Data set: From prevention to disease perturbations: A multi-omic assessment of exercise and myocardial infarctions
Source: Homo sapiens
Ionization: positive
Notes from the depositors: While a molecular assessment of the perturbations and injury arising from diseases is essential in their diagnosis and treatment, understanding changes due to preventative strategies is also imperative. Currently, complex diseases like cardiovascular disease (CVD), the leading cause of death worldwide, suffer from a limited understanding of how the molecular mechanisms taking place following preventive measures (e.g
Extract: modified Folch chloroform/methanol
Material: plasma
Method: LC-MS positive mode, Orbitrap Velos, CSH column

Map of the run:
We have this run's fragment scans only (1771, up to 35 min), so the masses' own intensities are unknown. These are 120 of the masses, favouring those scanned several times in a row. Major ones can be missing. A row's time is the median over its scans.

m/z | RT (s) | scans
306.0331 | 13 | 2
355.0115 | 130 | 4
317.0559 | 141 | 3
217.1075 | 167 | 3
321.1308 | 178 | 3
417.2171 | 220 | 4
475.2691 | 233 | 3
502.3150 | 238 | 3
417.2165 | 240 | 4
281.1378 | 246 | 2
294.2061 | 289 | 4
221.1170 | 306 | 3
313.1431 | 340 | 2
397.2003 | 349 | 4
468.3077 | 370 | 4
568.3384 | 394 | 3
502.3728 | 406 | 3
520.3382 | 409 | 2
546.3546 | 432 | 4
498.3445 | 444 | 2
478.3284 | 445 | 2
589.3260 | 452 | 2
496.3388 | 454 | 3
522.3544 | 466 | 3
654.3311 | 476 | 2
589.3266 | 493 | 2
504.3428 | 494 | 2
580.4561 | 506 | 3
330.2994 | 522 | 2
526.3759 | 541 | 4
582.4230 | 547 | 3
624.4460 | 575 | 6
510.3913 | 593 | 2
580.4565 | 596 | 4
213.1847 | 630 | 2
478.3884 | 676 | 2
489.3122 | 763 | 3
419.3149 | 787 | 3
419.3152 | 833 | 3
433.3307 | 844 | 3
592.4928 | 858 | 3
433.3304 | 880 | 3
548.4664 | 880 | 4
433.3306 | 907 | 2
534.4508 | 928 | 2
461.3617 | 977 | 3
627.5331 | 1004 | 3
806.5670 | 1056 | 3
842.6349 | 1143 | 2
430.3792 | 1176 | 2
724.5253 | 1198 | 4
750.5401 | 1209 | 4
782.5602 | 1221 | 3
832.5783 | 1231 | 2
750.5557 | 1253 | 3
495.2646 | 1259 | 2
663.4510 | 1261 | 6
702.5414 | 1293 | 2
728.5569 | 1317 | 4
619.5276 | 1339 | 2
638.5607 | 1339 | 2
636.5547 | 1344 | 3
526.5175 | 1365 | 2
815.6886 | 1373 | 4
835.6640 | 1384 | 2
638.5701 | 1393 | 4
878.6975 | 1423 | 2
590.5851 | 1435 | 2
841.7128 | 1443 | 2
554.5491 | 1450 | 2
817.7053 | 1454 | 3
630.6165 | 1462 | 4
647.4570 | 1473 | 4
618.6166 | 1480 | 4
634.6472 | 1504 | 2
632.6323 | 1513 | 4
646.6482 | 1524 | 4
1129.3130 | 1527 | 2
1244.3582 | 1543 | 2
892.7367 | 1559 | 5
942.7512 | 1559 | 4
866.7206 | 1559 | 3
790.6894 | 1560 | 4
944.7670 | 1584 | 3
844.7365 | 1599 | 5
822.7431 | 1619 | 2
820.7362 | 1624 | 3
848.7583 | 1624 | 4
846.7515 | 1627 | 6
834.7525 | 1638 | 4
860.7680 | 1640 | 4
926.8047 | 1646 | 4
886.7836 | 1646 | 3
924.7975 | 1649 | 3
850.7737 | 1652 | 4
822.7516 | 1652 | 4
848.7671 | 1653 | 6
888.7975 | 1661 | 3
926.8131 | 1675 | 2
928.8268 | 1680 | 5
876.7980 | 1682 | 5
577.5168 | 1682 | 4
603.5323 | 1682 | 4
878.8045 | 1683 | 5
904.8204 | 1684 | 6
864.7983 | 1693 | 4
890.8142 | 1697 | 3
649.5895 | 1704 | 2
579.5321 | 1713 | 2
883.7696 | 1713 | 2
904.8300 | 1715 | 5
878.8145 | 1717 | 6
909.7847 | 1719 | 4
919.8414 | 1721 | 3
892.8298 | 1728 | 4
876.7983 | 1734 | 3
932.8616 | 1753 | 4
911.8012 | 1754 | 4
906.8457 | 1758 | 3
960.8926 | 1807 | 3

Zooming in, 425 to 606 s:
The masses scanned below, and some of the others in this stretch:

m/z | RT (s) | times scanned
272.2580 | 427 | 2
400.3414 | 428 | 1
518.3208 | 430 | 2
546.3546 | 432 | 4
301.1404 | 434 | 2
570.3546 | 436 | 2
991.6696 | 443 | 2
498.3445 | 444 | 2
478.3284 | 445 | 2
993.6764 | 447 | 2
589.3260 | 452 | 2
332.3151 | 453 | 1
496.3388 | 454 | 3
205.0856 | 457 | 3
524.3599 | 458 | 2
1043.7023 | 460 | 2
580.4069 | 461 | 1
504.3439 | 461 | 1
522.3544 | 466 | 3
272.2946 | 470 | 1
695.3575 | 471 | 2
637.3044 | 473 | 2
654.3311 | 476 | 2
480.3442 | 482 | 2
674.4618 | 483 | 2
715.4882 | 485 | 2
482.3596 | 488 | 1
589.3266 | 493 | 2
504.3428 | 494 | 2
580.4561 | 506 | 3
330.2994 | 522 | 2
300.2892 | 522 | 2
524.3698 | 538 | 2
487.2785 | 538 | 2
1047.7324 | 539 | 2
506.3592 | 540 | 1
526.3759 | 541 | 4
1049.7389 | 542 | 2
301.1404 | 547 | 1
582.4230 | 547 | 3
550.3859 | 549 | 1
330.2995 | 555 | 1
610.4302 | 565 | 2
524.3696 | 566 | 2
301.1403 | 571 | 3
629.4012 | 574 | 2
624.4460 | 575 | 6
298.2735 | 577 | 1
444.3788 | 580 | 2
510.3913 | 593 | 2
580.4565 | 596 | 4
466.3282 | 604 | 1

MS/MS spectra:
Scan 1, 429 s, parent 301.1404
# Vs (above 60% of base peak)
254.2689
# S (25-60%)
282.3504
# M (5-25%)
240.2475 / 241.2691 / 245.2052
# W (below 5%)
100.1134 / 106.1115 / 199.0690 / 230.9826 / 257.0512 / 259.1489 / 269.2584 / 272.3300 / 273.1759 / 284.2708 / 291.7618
Best ion formula, uncertain: C16H22NaO4+. This scan alone may not settle the call.

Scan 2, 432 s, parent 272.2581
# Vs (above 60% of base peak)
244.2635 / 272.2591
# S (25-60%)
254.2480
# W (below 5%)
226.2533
Likely formula C16H33NO2 ([M+H]+, ion C16H34NO2+).
Peaks: 244.2635 = C15H34NO+ (CO lost); 254.2480 = C16H32NO+ (H2O lost); 272.2591 = precursor

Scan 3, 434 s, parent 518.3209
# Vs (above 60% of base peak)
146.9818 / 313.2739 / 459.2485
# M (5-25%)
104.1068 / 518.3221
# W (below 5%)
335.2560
Tentatively the lipid LPC 16:0 (C24H50NO7P, [M+Na]+).
Peaks: 104.1068 = C5H14NO+; 146.9818 = C2H5NaO4P+; 313.2739 = C19H37O3+; 459.2485 = C21H41NaO7P+ (C3H9N lost); 518.3221 = precursor

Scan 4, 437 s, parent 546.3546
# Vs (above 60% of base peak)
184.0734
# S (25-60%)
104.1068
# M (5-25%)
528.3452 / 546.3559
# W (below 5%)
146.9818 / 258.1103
Likely the lipid LPC 20:3 (C28H52NO7P, [M+H]+).
Peaks: 104.1068 = C5H14NO+; 184.0734 = C5H15NO4P+; 528.3452 = C28H51NO6P+ (H2O lost); 546.3559 = precursor

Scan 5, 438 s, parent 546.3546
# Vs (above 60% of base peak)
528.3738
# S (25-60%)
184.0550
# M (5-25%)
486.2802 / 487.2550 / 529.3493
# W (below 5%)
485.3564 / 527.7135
Ion formula C28H53NO7P+; adduct and structure open. This scan alone may not settle the call. Some main peaks are unassigned, so the spectrum may be mixed.

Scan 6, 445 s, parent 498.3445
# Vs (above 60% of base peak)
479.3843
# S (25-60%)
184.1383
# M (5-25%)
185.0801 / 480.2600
Best ion formula, uncertain: C24H51NO7P+. The selected precursor is its M+2 isotope peak.

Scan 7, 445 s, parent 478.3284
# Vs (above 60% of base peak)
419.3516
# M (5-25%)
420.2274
Ion formula C24H49NO6P+; adduct and structure open. This scan alone may not settle the call.

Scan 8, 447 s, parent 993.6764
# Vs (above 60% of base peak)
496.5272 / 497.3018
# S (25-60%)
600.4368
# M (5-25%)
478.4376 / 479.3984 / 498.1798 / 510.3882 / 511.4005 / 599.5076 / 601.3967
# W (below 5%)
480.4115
Ion formula C48H101N2O14P2+; adduct and structure open. The selected precursor is its M+2 isotope peak.

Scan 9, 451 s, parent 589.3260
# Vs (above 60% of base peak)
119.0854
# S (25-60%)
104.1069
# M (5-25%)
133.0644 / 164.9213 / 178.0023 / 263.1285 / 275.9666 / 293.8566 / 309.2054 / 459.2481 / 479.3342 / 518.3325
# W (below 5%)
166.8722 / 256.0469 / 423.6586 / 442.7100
Low-mass fragments fit 119.0854 C9H11+, 104.1069 C5H14NO+. Possible markers: 104.1069 (choline).

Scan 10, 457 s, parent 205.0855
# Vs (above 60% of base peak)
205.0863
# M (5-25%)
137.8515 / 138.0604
Best ion formula, uncertain: C12H13O3+. This scan alone may not settle the call.

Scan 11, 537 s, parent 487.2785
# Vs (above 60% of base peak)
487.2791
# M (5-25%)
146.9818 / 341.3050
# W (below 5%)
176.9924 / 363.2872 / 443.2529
Likely formula C23H45O7P ([M+Na]+, ion C23H45NaO7P+).
Peaks: 146.9818 = C2H5NaO4P+; 341.3050 = C21H41O3+ (C2H4NaO4P lost); 443.2529 = C21H41NaO6P+ (C2H4O lost); 487.2791 = precursor
Structure candidates for C23H45O7P [M+Na]+, most likely first: CCCCCCCCCCCCCCCCCC(=O)OCC(O)COP1(=O)OCCO1 (in silico): 0.19; none of these: 0.81

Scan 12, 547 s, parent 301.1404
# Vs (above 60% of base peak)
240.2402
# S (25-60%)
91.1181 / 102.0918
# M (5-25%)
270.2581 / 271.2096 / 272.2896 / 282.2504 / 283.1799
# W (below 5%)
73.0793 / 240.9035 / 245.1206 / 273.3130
Best ion formula, uncertain: C16H22NaO4+. This scan alone may not settle the call. Some main peaks are unassigned, so the spectrum may be mixed.

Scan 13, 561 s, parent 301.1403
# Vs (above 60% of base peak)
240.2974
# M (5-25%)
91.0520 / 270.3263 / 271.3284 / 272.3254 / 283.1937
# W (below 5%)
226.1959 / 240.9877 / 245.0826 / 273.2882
Best ion formula, uncertain: C16H22NaO4+. This scan alone may not settle the call. Some main peaks are unassigned, so the spectrum may be mixed.

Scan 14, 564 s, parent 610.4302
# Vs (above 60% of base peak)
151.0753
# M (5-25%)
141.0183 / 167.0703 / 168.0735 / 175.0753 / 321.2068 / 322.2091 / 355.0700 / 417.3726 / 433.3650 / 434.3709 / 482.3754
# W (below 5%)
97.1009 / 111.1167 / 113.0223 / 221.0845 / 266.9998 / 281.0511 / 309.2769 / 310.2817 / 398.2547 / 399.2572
Likely formula C34H56O8 ([M+NH4]+, ion C34H60NO8+). Likely class: Prenol lipids.
Peaks: 141.0183 = C6H5O4+; 151.0753 = C9H11O2+; 167.0703 = C9H11O3+; 175.0753 = C11H11O2+; 321.2068 = C19H29O4+; 417.3726 = C28H49O2+ (C6H11NO6 lost); 482.3754 = C32H50O3+•
Structure candidates for C34H56O8 [M+NH4]+, most likely first: Cc1c(OC2OC(C(=O)O)C(O)C(O)C2O)cc2c(c1C)OC(C)(CCCC(C)CCCC(C)CCCC(C)C)CC2 (in silico): 0.14; none of these: 0.86

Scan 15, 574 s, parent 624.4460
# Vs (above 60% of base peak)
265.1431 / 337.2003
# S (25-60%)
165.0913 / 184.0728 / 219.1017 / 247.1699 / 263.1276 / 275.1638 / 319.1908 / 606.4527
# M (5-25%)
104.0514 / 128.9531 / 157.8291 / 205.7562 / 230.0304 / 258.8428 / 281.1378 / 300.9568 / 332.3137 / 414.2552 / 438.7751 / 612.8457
Best ion formula, uncertain: C35H62NO8+. This scan alone may not settle the call.
Peaks: 165.0913 = C10H13O2+; 219.1017 = C13H15O3+; 247.1699 = C16H23O2+; 263.1276 = C15H19O4+; 265.1431 = C15H21O4+; 275.1638 = C17H23O3+; 281.1378 = C15H21O5+; 319.1908 = C19H27O4+; 337.2003 = C19H29O5+

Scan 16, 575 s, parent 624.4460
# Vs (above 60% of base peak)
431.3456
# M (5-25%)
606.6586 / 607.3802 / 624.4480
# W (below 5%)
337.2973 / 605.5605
Best ion formula, uncertain: C35H62NO8+. This scan alone may not settle the call.

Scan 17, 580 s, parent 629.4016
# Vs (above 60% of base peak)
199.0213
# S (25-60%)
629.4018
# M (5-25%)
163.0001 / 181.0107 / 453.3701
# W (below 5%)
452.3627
Likely formula C35H58O8 ([M+Na]+, ion C35H58NaO8+).
Peaks: 163.0001 = C6H4NaO4+; 181.0107 = C6H6NaO5+; 199.0213 = C6H8NaO6+; 453.3701 = C29H50NaO2+ (C6H8O6 lost); 629.4018 = precursor
Structure candidates for C35H58O8 [M+Na]+, most likely first: Cc1c(C)c2c(c(C)c1OC1OC(C(=O)O)C(O)C(O)C1O)CCC(C)(CCCC(C)CCCC(C)CCCC(C)C)O2 (in silico): 0.14; none of these: 0.86

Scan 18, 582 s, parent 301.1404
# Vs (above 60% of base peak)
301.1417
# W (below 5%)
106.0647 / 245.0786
Likely formula C16H22O4 ([M+Na]+, ion C16H22NaO4+). Another ion of the same compound would help confirm this.
Peaks: 245.0786 = C12H14NaO4+ (C4H8 lost); 301.1417 = precursor

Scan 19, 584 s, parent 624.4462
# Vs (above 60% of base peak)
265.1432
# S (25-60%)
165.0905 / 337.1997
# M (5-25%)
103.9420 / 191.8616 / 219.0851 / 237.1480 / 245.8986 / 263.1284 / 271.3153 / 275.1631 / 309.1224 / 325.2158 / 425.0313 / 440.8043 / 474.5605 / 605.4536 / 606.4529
Appears at about the same time as scan 17, and together they fit one molecule, C35H58O8, as [M+Na]+ there and [M+NH4]+ here. That would make the ion C35H62NO8+.
Peaks: 165.0905 = C10H13O2+; 237.1480 = C14H21O3+; 263.1284 = C15H19O4+; 265.1432 = C15H21O4+; 275.1631 = C17H23O3+; 325.2158 = C22H29O2+; 337.1997 = C19H29O5+

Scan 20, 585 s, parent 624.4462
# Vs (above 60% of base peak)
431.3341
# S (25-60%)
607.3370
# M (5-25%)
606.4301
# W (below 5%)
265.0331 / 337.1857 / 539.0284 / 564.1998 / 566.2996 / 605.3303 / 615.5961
Appears at about the same time as scan 17, and the two masses fit one molecule, C35H58O8, as [M+Na]+ there and [M+NH4]+ here. The ion is then C35H62NO8+.

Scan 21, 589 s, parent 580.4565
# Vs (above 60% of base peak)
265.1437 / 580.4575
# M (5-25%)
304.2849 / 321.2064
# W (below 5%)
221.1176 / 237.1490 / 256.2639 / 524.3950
Best ion formula, uncertain: C34H62NO6+. This scan alone may not settle the call.
Peaks: 221.1176 = C13H17O3+; 237.1490 = C14H21O3+; 265.1437 = C15H21O4+; 304.2849 = C17H38NO3+; 321.2064 = C19H29O4+; 580.4575 = precursor

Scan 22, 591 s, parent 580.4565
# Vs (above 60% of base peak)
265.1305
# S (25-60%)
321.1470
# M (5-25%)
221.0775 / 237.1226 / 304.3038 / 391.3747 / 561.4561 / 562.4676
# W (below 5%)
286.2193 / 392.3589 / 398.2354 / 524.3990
Best ion formula, uncertain: C34H62NO6+. This scan alone may not settle the call.
Peaks: 265.1305 = C14H19NO4+•

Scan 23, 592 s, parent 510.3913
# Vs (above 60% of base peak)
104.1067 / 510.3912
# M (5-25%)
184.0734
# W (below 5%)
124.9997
Likely the lipid LPC O-18:0 (C26H56NO6P, [M+H]+).
Peaks: 104.1067 = C5H14NO+; 184.0734 = C5H15NO4P+; 510.3912 = precursor

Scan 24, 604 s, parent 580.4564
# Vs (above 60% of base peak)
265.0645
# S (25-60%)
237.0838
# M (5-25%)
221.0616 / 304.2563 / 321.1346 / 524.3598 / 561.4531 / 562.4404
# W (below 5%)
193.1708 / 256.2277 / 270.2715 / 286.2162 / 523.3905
Best ion formula, uncertain: C34H62NO6+. This scan alone may not settle the call.

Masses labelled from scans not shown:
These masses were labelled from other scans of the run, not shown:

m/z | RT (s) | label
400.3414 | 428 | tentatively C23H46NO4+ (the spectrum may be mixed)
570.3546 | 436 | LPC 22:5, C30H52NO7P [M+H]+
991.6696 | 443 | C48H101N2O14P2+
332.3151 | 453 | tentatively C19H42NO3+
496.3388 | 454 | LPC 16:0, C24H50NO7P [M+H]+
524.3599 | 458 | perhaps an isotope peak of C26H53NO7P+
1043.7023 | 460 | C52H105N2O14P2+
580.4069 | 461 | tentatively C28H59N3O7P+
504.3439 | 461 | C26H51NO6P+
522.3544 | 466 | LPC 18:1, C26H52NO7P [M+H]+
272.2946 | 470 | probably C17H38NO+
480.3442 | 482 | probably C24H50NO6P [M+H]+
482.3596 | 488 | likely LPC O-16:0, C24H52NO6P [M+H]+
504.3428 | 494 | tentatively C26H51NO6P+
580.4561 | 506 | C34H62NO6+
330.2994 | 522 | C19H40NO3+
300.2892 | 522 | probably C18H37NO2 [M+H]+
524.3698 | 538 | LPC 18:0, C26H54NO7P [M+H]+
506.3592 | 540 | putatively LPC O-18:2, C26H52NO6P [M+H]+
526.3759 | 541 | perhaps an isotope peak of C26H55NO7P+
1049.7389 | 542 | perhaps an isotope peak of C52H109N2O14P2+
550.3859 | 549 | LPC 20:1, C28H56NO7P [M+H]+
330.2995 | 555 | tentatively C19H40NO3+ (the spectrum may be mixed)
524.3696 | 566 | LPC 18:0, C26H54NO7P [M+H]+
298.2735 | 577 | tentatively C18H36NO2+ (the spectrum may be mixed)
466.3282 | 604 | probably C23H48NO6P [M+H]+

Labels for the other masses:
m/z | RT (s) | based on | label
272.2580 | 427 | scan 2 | probably C16H33NO2 [M+H]+
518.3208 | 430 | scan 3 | tentatively LPC 16:0, C24H50NO7P [M+Na]+
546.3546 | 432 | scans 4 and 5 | likely LPC 20:3, C28H52NO7P [M+H]+
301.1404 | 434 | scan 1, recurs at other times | tentatively C16H22NaO4+ (perhaps background, or a peak's tail)
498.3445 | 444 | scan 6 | perhaps an isotope peak of C24H51NO7P+
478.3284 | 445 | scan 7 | probably C24H49NO6P+
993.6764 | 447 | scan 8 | perhaps an isotope peak of C48H101N2O14P2+
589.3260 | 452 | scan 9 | unlabelled
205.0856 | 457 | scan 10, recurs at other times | tentatively C12H13O3+ (perhaps background, or a peak's tail)
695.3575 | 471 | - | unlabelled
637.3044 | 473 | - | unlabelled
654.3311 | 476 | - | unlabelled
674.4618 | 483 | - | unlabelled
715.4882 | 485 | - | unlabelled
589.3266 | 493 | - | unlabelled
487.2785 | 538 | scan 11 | probably C23H45O7P [M+Na]+
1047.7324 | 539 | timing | probably [2M+H]+ of the molecule that gives 524.3698 (LPC 18:0)
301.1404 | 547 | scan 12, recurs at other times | tentatively C16H22NaO4+ (the spectrum may be mixed) (perhaps background, or a peak's tail)
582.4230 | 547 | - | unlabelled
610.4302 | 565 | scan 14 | probably C34H56O8 [M+NH4]+
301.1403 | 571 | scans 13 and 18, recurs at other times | probably C16H22O4 [M+Na]+ (perhaps background, or a peak's tail)
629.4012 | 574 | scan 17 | probably C35H58O8 [M+Na]+
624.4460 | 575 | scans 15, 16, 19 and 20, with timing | probably [M+NH4]+ of the molecule that gives 629.4012 (C35H58O8)
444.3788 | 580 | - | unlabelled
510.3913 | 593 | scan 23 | likely LPC O-18:0, C26H56NO6P [M+H]+
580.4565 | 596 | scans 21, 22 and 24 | tentatively C34H62NO6+

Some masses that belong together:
- At 538 s, 2 masses probably come from one molecule, LPC 18:0 (C26H54NO7P): 524.3698 [M+H]+ and 1047.7324 [2M+H]+.
- At 574 s, 2 masses probably come from one molecule, C35H58O8: 629.4012 [M+Na]+ and 624.4460 [M+NH4]+.